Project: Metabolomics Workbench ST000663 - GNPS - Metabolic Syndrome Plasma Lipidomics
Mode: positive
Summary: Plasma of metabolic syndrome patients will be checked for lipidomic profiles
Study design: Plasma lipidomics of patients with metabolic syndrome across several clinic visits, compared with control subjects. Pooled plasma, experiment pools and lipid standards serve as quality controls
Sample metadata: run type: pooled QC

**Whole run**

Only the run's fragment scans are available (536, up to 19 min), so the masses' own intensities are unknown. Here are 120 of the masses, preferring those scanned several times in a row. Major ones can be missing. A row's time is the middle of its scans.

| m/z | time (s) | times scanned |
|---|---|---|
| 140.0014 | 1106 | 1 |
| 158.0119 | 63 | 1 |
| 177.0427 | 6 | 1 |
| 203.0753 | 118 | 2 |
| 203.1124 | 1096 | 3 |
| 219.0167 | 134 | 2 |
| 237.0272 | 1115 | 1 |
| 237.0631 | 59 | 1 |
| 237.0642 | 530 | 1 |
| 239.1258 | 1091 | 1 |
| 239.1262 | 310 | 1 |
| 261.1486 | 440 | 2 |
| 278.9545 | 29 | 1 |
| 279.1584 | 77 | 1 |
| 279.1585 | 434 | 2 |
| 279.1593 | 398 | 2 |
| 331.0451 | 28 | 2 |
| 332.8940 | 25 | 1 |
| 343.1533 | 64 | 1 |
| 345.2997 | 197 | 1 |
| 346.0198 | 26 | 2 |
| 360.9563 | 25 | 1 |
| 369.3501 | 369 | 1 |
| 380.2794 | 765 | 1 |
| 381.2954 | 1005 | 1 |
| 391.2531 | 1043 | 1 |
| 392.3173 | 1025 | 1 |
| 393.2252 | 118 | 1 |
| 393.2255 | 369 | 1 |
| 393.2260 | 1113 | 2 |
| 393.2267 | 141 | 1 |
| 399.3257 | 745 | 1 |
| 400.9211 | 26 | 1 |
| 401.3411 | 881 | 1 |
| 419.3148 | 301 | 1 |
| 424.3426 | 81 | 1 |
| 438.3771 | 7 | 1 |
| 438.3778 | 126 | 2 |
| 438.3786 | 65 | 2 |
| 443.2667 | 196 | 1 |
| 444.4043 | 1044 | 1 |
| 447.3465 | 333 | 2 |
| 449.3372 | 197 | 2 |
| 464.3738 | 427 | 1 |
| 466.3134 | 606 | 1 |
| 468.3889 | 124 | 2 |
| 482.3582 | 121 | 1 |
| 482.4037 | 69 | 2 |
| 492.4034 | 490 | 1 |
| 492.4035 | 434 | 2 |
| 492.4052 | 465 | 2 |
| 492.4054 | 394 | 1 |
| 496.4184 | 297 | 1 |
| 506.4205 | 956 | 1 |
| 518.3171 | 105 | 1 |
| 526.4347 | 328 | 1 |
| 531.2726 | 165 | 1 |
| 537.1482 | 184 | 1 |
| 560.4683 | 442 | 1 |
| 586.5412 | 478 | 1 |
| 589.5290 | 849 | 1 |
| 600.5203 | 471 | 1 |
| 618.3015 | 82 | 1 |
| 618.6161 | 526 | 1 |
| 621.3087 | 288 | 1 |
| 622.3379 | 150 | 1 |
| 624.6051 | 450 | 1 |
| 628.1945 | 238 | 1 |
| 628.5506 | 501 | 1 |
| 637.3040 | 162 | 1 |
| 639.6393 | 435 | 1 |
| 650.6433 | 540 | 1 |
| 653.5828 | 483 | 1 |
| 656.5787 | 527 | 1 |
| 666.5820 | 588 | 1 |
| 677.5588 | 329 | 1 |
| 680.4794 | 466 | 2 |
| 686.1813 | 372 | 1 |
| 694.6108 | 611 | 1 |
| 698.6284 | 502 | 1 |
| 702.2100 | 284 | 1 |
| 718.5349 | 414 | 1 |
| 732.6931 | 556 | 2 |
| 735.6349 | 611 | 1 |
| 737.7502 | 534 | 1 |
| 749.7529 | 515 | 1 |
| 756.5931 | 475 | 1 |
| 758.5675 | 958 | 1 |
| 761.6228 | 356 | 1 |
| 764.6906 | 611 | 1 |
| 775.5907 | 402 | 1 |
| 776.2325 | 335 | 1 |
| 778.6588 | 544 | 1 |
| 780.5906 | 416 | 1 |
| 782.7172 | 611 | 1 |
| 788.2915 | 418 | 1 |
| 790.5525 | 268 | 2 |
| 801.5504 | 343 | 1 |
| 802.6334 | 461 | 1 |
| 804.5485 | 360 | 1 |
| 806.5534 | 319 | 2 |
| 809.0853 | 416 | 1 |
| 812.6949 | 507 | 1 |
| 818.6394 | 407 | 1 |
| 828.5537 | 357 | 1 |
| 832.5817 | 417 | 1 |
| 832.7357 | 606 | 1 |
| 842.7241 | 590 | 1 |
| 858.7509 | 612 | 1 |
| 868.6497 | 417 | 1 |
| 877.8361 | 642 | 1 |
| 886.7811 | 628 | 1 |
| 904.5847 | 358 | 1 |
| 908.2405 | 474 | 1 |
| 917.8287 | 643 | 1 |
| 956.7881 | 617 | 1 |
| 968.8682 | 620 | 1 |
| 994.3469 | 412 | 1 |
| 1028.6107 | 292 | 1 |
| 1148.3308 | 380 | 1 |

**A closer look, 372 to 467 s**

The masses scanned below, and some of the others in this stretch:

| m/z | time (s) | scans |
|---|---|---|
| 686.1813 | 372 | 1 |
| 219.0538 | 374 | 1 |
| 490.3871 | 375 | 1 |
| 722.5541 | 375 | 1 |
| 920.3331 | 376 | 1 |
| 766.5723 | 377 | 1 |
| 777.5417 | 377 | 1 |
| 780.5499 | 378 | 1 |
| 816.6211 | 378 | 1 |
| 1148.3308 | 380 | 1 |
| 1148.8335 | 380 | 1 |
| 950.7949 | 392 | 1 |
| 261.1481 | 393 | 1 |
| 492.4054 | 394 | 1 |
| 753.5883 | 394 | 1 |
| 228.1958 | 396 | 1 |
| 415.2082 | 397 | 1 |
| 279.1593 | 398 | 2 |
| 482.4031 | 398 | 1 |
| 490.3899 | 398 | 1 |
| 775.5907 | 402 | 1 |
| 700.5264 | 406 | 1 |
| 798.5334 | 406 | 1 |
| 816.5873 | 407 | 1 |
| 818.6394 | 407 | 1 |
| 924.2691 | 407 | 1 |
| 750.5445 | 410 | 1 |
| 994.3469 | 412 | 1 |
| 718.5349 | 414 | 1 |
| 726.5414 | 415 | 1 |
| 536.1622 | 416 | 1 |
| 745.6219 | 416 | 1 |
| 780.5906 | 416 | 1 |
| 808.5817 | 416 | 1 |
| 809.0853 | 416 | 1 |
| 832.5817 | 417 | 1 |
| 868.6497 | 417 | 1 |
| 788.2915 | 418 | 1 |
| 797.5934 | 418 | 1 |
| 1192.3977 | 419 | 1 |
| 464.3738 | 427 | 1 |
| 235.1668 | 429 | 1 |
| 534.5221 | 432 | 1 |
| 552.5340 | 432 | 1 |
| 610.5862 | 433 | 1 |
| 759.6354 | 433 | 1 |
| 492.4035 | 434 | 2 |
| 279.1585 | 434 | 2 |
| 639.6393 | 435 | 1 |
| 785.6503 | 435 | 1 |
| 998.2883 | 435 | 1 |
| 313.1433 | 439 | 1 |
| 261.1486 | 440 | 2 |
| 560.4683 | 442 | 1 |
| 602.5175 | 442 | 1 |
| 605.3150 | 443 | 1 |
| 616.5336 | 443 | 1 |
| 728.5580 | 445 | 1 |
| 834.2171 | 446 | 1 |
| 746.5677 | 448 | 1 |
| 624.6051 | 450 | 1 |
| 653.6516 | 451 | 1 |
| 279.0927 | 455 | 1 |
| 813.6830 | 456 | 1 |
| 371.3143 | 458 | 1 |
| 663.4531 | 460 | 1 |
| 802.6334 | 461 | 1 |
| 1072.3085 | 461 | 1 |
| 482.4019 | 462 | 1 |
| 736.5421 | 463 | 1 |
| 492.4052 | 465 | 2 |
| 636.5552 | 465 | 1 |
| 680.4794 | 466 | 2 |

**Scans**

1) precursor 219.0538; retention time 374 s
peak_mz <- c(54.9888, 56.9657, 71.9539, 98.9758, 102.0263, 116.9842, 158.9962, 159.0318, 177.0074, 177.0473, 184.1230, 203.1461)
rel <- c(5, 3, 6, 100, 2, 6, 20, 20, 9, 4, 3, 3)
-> Likely metal adduct ion.

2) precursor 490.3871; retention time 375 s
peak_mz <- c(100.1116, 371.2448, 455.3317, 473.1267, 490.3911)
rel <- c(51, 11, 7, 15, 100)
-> Ion C30H52NO4+, likely [M+H]+ of C30H51NO4; structure open. This scan alone may not settle the call.
Annotated peaks: 100.1116 C6H14N+ | 490.3911 C30H52NO4+ (precursor)

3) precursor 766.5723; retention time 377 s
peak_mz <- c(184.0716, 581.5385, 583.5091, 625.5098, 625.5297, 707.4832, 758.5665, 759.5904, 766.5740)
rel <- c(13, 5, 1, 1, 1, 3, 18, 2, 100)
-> Level 3: PC O-36:5 | C44H80NO7P | [M+H]+.
Annotated peaks: 583.5091 C39H67O3+ | 625.5297 C38H74O4P+ | 766.5740 C44H81NO7P+ (precursor)

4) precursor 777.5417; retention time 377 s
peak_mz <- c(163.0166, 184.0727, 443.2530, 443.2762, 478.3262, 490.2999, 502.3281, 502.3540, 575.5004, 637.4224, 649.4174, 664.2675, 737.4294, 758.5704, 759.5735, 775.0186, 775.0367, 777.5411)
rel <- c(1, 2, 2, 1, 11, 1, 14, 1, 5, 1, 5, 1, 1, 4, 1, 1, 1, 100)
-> Tentatively the lipid PS 34:2 (C40H74NO10P, [M+NH4]+). This scan alone may not settle the call.
Annotated peaks: 184.0727 C5H15NO4P+ | 478.3262 C24H49NO6P+ | 502.3281 C26H49NO6P+ | 637.4224 C31H62N2O9P+ | 649.4174 C32H62N2O9P+ | 777.5411 C40H78N2O10P+ (precursor)

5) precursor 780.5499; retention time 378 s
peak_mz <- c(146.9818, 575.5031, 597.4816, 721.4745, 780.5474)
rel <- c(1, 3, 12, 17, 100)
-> Ion C42H80NNaO8P+, likely [M+Na]+ of C42H80NO8P; structure open. This scan alone may not settle the call.
Annotated peaks: 146.9818 C2H5NaO4P+ | 721.4745 C39H71NaO8P+ (C3H9N lost) | 780.5474 C42H80NNaO8P+ (precursor)

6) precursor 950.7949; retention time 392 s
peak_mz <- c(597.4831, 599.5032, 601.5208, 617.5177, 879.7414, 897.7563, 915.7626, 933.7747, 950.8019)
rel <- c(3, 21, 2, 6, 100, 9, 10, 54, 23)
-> Tentative composition C57H108NO9+.
Annotated peaks: 879.7414 C57H99O6+ | 897.7563 C57H101O7+ (2 H2O + NH3 lost) | 915.7626 C57H103O8+ (H2O + NH3 lost) | 933.7747 C57H105O9+ (NH3 lost) | 950.8019 C57H108NO9+ (precursor)

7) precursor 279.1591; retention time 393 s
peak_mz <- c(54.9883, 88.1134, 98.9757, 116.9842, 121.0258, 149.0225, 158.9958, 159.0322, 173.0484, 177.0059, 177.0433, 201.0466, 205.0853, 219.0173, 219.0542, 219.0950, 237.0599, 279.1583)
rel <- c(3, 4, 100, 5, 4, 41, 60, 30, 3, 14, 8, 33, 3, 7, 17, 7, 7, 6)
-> Likely calcium adduct ion: CaC10H27N2O4+.

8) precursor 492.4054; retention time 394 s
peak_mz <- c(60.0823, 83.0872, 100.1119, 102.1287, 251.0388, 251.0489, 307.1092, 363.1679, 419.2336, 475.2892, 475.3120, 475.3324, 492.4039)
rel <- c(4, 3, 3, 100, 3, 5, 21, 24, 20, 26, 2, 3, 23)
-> Low-mass fragments fit 102.1287 C6H16N+. Tentative formulas, best first: C30H54NO4+, score 0.17.

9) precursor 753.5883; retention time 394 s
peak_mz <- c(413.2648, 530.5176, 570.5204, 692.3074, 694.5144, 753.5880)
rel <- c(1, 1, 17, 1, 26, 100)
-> Probably SM 36:1;O2, C41H83N2O6P, as [M+Na]+. This scan alone may not settle the call.
Annotated peaks: 694.5144 C38H74NNaO6P+ (C3H9N lost) | 753.5880 C41H83N2NaO6P+ (precursor)

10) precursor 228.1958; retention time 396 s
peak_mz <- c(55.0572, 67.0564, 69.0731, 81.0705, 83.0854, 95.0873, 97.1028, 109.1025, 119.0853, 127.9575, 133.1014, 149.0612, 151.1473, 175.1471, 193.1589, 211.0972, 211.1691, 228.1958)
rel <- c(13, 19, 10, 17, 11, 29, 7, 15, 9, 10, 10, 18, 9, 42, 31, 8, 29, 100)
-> The ion is C13H26NO2+.

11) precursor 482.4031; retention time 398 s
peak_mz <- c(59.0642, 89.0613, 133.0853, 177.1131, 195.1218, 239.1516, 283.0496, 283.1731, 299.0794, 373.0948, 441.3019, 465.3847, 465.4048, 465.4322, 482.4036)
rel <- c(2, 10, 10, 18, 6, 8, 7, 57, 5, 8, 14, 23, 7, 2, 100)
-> Tentative composition C25H56NO7+. This spectrum alone may not be enough to confirm it.
Candidates for C25H52O7 [M+NH4]+, with the chance of each: CCCCCCCCCCCCCOCCOCCOCCOCCOCCOCCO 11% | CCCCCCCCCCCC(C)OCCOCCOCCOCCOCCOCCO (in silico) 4% | something else 85%
Annotated peaks: 195.1218 C8H19O5+ | 283.1731 C12H27O7+ | 482.4036 C25H56NO7+ (precursor)

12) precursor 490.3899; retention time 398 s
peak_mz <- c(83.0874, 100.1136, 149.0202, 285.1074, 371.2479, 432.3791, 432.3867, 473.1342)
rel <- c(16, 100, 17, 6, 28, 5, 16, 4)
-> Tentative composition C30H52NO4+. This scan alone may not settle the call.

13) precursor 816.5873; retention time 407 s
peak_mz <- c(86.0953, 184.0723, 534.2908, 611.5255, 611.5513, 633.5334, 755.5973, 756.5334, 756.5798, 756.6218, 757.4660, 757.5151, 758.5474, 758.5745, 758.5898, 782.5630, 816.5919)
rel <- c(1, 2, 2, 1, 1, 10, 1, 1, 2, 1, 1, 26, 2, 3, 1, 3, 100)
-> Tentative composition C46H84NNaO7P+. Class: Glycerophospholipids.
Annotated peaks: 86.0953 C5H12N+ | 757.5151 C43H75NaO7P+ (C3H9N lost) | 816.5919 C46H84NNaO7P+ (precursor)

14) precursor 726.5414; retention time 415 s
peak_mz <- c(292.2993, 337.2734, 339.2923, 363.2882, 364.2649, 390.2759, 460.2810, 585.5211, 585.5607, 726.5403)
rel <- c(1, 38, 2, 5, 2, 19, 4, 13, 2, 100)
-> Lipid PE O-36:4 (C41H76NO7P, [M+H]+); chains and positions are not fixed.
Annotated peaks: 337.2734 C21H37O3+ | 363.2882 C23H39O3+ | 364.2649 C25H34NO+ | 390.2759 C20H41NO4P+ | 460.2810 C23H43NO6P+ | 585.5211 C39H69O3+ | 585.5607 C40H73O2+ | 726.5403 C41H77NO7P+ (precursor)

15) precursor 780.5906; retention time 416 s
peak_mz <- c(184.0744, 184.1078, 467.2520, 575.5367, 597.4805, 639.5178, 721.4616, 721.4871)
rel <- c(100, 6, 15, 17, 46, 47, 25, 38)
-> Level 4: C45H83NO7P+.
Annotated peaks: 575.5367 C38H71O3+

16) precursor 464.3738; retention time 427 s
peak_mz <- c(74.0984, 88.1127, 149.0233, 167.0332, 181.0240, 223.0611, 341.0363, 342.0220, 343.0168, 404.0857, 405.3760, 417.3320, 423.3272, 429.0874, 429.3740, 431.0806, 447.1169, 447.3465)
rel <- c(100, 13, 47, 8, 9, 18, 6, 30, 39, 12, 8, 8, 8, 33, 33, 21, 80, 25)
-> Precursor loses NH3 to 447.3465. Low-mass fragments fit 88.1127 C5H14N+.

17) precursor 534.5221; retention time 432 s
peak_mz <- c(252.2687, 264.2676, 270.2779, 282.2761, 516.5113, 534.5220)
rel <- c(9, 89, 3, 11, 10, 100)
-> The ion is C35H68NO2+. Class: Sphingolipids.
Annotated peaks: 252.2687 C17H34N+ | 264.2676 C18H34N+ | 516.5113 C35H66NO+ (H2O lost) | 534.5220 C35H68NO2+ (precursor)

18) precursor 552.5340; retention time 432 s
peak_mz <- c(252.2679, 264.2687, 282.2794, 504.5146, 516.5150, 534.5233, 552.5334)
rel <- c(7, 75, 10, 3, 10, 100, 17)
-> [M+H]+ of Cer 18:1;O2/17:0, C35H69NO3 (rule-based lipid annotation).
Annotated peaks: 252.2679 C17H34N+ | 264.2687 C18H34N+ | 282.2794 C18H36NO+ | 516.5150 C35H66NO+ (2 H2O lost) | 534.5233 C35H68NO2+ (H2O lost) | 552.5334 C35H70NO3+ (precursor)

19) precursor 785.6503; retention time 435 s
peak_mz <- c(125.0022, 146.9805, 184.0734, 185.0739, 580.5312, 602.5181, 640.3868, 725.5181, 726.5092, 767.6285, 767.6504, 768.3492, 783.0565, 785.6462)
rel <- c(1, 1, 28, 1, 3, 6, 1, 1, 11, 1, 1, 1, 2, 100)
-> Lipid SM 40:2;O2 (C45H89N2O6P, [M+H]+); chains and positions are not fixed.
Annotated peaks: 184.0734 C5H15NO4P+ | 785.6462 C45H90N2O6P+ (precursor)

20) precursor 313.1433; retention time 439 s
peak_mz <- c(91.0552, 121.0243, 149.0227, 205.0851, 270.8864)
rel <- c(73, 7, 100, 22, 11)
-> [M+H]+ of C19H20O4; probably Benzyl butyl phthalate, CCCCOC(=O)c1ccccc1C(=O)OCc1ccccc1 or a near isomer.
Candidates for C19H20O4 [M+H]+, with the chance of each: Benzyl butyl phthalate, CCCCOC(=O)c1ccccc1C(=O)OCc1ccccc1 45% | something else 55%
Annotated peaks: 91.0552 C7H7+ | 149.0227 C8H5O3+ | 205.0851 C12H13O3+

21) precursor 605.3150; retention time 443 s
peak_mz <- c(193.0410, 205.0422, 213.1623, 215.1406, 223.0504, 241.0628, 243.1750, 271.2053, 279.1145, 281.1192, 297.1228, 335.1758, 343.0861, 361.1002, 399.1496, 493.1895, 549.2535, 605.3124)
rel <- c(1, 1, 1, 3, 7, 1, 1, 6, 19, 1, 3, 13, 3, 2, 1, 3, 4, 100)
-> C33H50O6P2, [M+H]+: Bis (2,4-di-tert-butylphenyl) pentaerythritol diphosphite or an isomer (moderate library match). CC(C)(C)c1ccc(OP2OCC3(CO2)COP(Oc2ccc(C(C)(C)C)cc2C(C)(C)C)OC3)c(C(C)(C)C)c1.
Annotated peaks: 213.1623 C16H21+ | 243.1750 C17H23O+ | 271.2053 C19H27O+ | 279.1145 C15H20O3P+ | 605.3124 C33H51O6P2+ (precursor)

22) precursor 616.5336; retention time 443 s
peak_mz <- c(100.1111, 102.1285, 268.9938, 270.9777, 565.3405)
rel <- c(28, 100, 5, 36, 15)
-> Low-mass fragments fit 102.1285 C6H16N+, 100.1111 C6H14N+.

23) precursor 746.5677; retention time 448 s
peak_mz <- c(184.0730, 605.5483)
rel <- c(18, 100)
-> The ion is C41H81NO8P+. Class: Glycerophospholipids.
Annotated peaks: 184.0730 C5H15NO4P+ | 605.5483 C39H73O4+

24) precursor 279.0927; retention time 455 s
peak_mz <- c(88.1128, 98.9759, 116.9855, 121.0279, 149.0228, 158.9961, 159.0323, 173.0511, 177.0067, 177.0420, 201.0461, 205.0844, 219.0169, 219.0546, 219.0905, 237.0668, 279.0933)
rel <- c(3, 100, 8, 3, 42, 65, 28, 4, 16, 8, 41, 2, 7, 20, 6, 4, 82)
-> The ion is C18H16OP+. Some main peaks are unassigned, so the spectrum may be mixed.

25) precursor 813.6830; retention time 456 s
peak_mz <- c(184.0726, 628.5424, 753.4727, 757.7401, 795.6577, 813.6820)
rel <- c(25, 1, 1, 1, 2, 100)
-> [M+H]+ of SM 42:2;O2, C47H93N2O6P (rule-based lipid annotation).
Annotated peaks: 184.0726 C5H15NO4P+ | 628.5424 C37H75NO4P+ | 813.6820 C47H94N2O6P+ (precursor)

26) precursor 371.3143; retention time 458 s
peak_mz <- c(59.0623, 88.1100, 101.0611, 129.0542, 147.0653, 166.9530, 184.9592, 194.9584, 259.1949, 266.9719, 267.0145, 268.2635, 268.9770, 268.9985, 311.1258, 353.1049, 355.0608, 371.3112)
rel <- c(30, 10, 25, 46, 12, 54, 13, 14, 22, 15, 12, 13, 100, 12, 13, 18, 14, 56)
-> Tentative composition C22H43O4+. This spectrum alone may not be enough to confirm it.

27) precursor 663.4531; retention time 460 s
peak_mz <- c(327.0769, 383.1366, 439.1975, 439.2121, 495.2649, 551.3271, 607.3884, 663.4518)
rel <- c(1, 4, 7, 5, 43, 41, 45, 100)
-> C42H63O4P, seen as [M+H]+. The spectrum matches Tris(2,4-di-tert-butylphenyl)phosphate, CC(C)(C)c1ccc(OP(=O)(Oc2ccc(C(C)(C)C)cc2C(C)(C)C)Oc2ccc(C(C)(C)C)cc2C(C)(C)C)c(C(C)(C)C)c1 (MSI level 2).
Annotated peaks: 495.2649 C30H40O4P+ | 551.3271 C34H48O4P+ | 607.3884 C38H56O4P+ (C4H8 lost) | 663.4518 C42H64O4P+ (precursor)

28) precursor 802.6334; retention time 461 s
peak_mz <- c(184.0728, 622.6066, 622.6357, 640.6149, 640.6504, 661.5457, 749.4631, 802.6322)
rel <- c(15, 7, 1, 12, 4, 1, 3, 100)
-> Level 3: PC 37:1 | C45H88NO8P | [M+H]+.
Annotated peaks: 184.0728 C5H15NO4P+ | 802.6322 C45H89NO8P+ (precursor)

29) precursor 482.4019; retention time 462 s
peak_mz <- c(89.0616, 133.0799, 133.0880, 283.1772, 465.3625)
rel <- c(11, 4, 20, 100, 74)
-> Tentative composition C25H56NO7+. This scan alone may not settle the call.

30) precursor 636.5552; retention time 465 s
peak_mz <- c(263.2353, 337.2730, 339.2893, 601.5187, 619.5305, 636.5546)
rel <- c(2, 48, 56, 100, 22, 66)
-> Fragments are those of a diacylglycerol. Mass fits DG 18:1_18:2, C39H70O5, as [M+NH4]+.
Annotated peaks: 337.2730 C21H37O3+ | 339.2893 C21H39O3+ | 601.5187 C39H69O4+ (H2O + NH3 lost) | 619.5305 C39H71O5+ (NH3 lost) | 636.5546 C39H74NO5+ (precursor)

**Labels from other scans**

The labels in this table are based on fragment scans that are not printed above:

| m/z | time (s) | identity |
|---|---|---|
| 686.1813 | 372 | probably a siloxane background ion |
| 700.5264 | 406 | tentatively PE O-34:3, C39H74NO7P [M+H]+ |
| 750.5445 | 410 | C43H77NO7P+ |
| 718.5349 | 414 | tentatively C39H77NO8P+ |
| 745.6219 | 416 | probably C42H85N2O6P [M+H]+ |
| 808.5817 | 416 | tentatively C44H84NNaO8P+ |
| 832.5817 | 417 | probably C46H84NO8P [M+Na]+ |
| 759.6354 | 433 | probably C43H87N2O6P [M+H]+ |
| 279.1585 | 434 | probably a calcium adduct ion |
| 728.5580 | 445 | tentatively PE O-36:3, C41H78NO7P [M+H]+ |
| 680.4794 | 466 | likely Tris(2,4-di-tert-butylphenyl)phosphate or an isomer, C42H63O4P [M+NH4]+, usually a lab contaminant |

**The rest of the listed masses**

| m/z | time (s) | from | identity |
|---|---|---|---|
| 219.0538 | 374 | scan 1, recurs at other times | probably a metal adduct ion (perhaps background, or a peak's tail) |
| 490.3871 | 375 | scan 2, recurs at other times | probably C30H51NO4 [M+H]+ (perhaps background, or a peak's tail) |
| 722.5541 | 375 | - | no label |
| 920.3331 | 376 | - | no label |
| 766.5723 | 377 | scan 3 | PC O-36:5, C44H80NO7P [M+H]+ |
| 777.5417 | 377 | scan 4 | tentatively PS 34:2, C40H74NO10P [M+NH4]+ |
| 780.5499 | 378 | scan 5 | probably C42H80NO8P [M+Na]+ |
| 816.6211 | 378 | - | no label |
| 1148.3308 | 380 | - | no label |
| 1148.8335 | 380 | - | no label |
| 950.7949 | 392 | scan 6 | tentatively C57H108NO9+ |
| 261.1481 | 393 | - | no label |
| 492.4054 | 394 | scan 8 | no label |
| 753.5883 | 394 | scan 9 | likely SM 36:1;O2, C41H83N2O6P [M+Na]+ |
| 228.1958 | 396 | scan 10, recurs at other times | probably C13H26NO2+ (perhaps background, or a peak's tail) |
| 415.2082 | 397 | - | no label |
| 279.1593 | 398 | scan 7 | probably a calcium adduct ion |
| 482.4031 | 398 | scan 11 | tentatively C25H56NO7+ |
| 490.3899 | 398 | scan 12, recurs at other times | tentatively C30H52NO4+ (perhaps background, or a peak's tail) |
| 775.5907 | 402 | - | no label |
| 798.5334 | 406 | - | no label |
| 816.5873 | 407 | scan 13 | tentatively C46H84NNaO7P+ |
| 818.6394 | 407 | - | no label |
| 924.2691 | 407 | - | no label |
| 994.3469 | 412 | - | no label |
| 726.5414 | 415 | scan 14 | PE O-36:4, C41H76NO7P [M+H]+ |
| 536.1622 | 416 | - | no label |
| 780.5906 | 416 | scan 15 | C45H83NO7P+ |
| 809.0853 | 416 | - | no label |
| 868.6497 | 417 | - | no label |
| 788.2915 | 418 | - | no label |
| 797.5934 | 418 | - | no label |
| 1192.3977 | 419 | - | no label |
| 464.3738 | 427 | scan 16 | no label |
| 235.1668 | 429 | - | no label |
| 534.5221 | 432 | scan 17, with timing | probably [M+H-H2O]+ of the molecule that gives 552.5340 (Cer 18:1;O2/17:0) |
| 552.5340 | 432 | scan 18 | Cer 18:1;O2/17:0, C35H69NO3 [M+H]+ |
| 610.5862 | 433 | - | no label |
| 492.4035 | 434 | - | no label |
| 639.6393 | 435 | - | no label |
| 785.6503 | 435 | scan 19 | SM 40:2;O2, C45H89N2O6P [M+H]+ |
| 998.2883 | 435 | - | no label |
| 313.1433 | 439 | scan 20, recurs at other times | likely Benzyl butyl phthalate or an isomer, C19H20O4 [M+H]+, usually a lab contaminant (perhaps background, or a peak's tail) |
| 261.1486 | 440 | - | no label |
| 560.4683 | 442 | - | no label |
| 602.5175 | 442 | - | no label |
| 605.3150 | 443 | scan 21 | tentatively Bis (2,4-di-tert-butylphenyl) pentaerythritol diphosphite or an isomer, C33H50O6P2 [M+H]+, usually a lab contaminant |
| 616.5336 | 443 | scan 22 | no label |
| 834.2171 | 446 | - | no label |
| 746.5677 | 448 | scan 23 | C41H81NO8P+ |
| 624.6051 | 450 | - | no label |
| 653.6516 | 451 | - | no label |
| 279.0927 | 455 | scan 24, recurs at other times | probably C18H16OP+ (the spectrum may be mixed) (perhaps background, or a peak's tail) |
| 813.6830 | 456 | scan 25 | SM 42:2;O2, C47H93N2O6P [M+H]+ |
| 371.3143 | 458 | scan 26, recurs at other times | tentatively C22H43O4+ (perhaps background, or a peak's tail) |
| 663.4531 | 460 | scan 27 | putatively Tris(2,4-di-tert-butylphenyl)phosphate, C42H63O4P [M+H]+, usually a lab contaminant |
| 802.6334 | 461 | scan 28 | PC 37:1, C45H88NO8P [M+H]+ |
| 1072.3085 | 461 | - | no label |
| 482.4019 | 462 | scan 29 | tentatively C25H56NO7+ |
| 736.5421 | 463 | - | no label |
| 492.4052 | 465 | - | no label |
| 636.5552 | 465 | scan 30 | DG 18:1_18:2, C39H70O5 [M+NH4]+ |

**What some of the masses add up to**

- At 432 s, 2 masses probably come from one molecule, Cer 18:1;O2/17:0 (C35H69NO3): 552.5340 [M+H]+ and 534.5221 [M+H-H2O]+.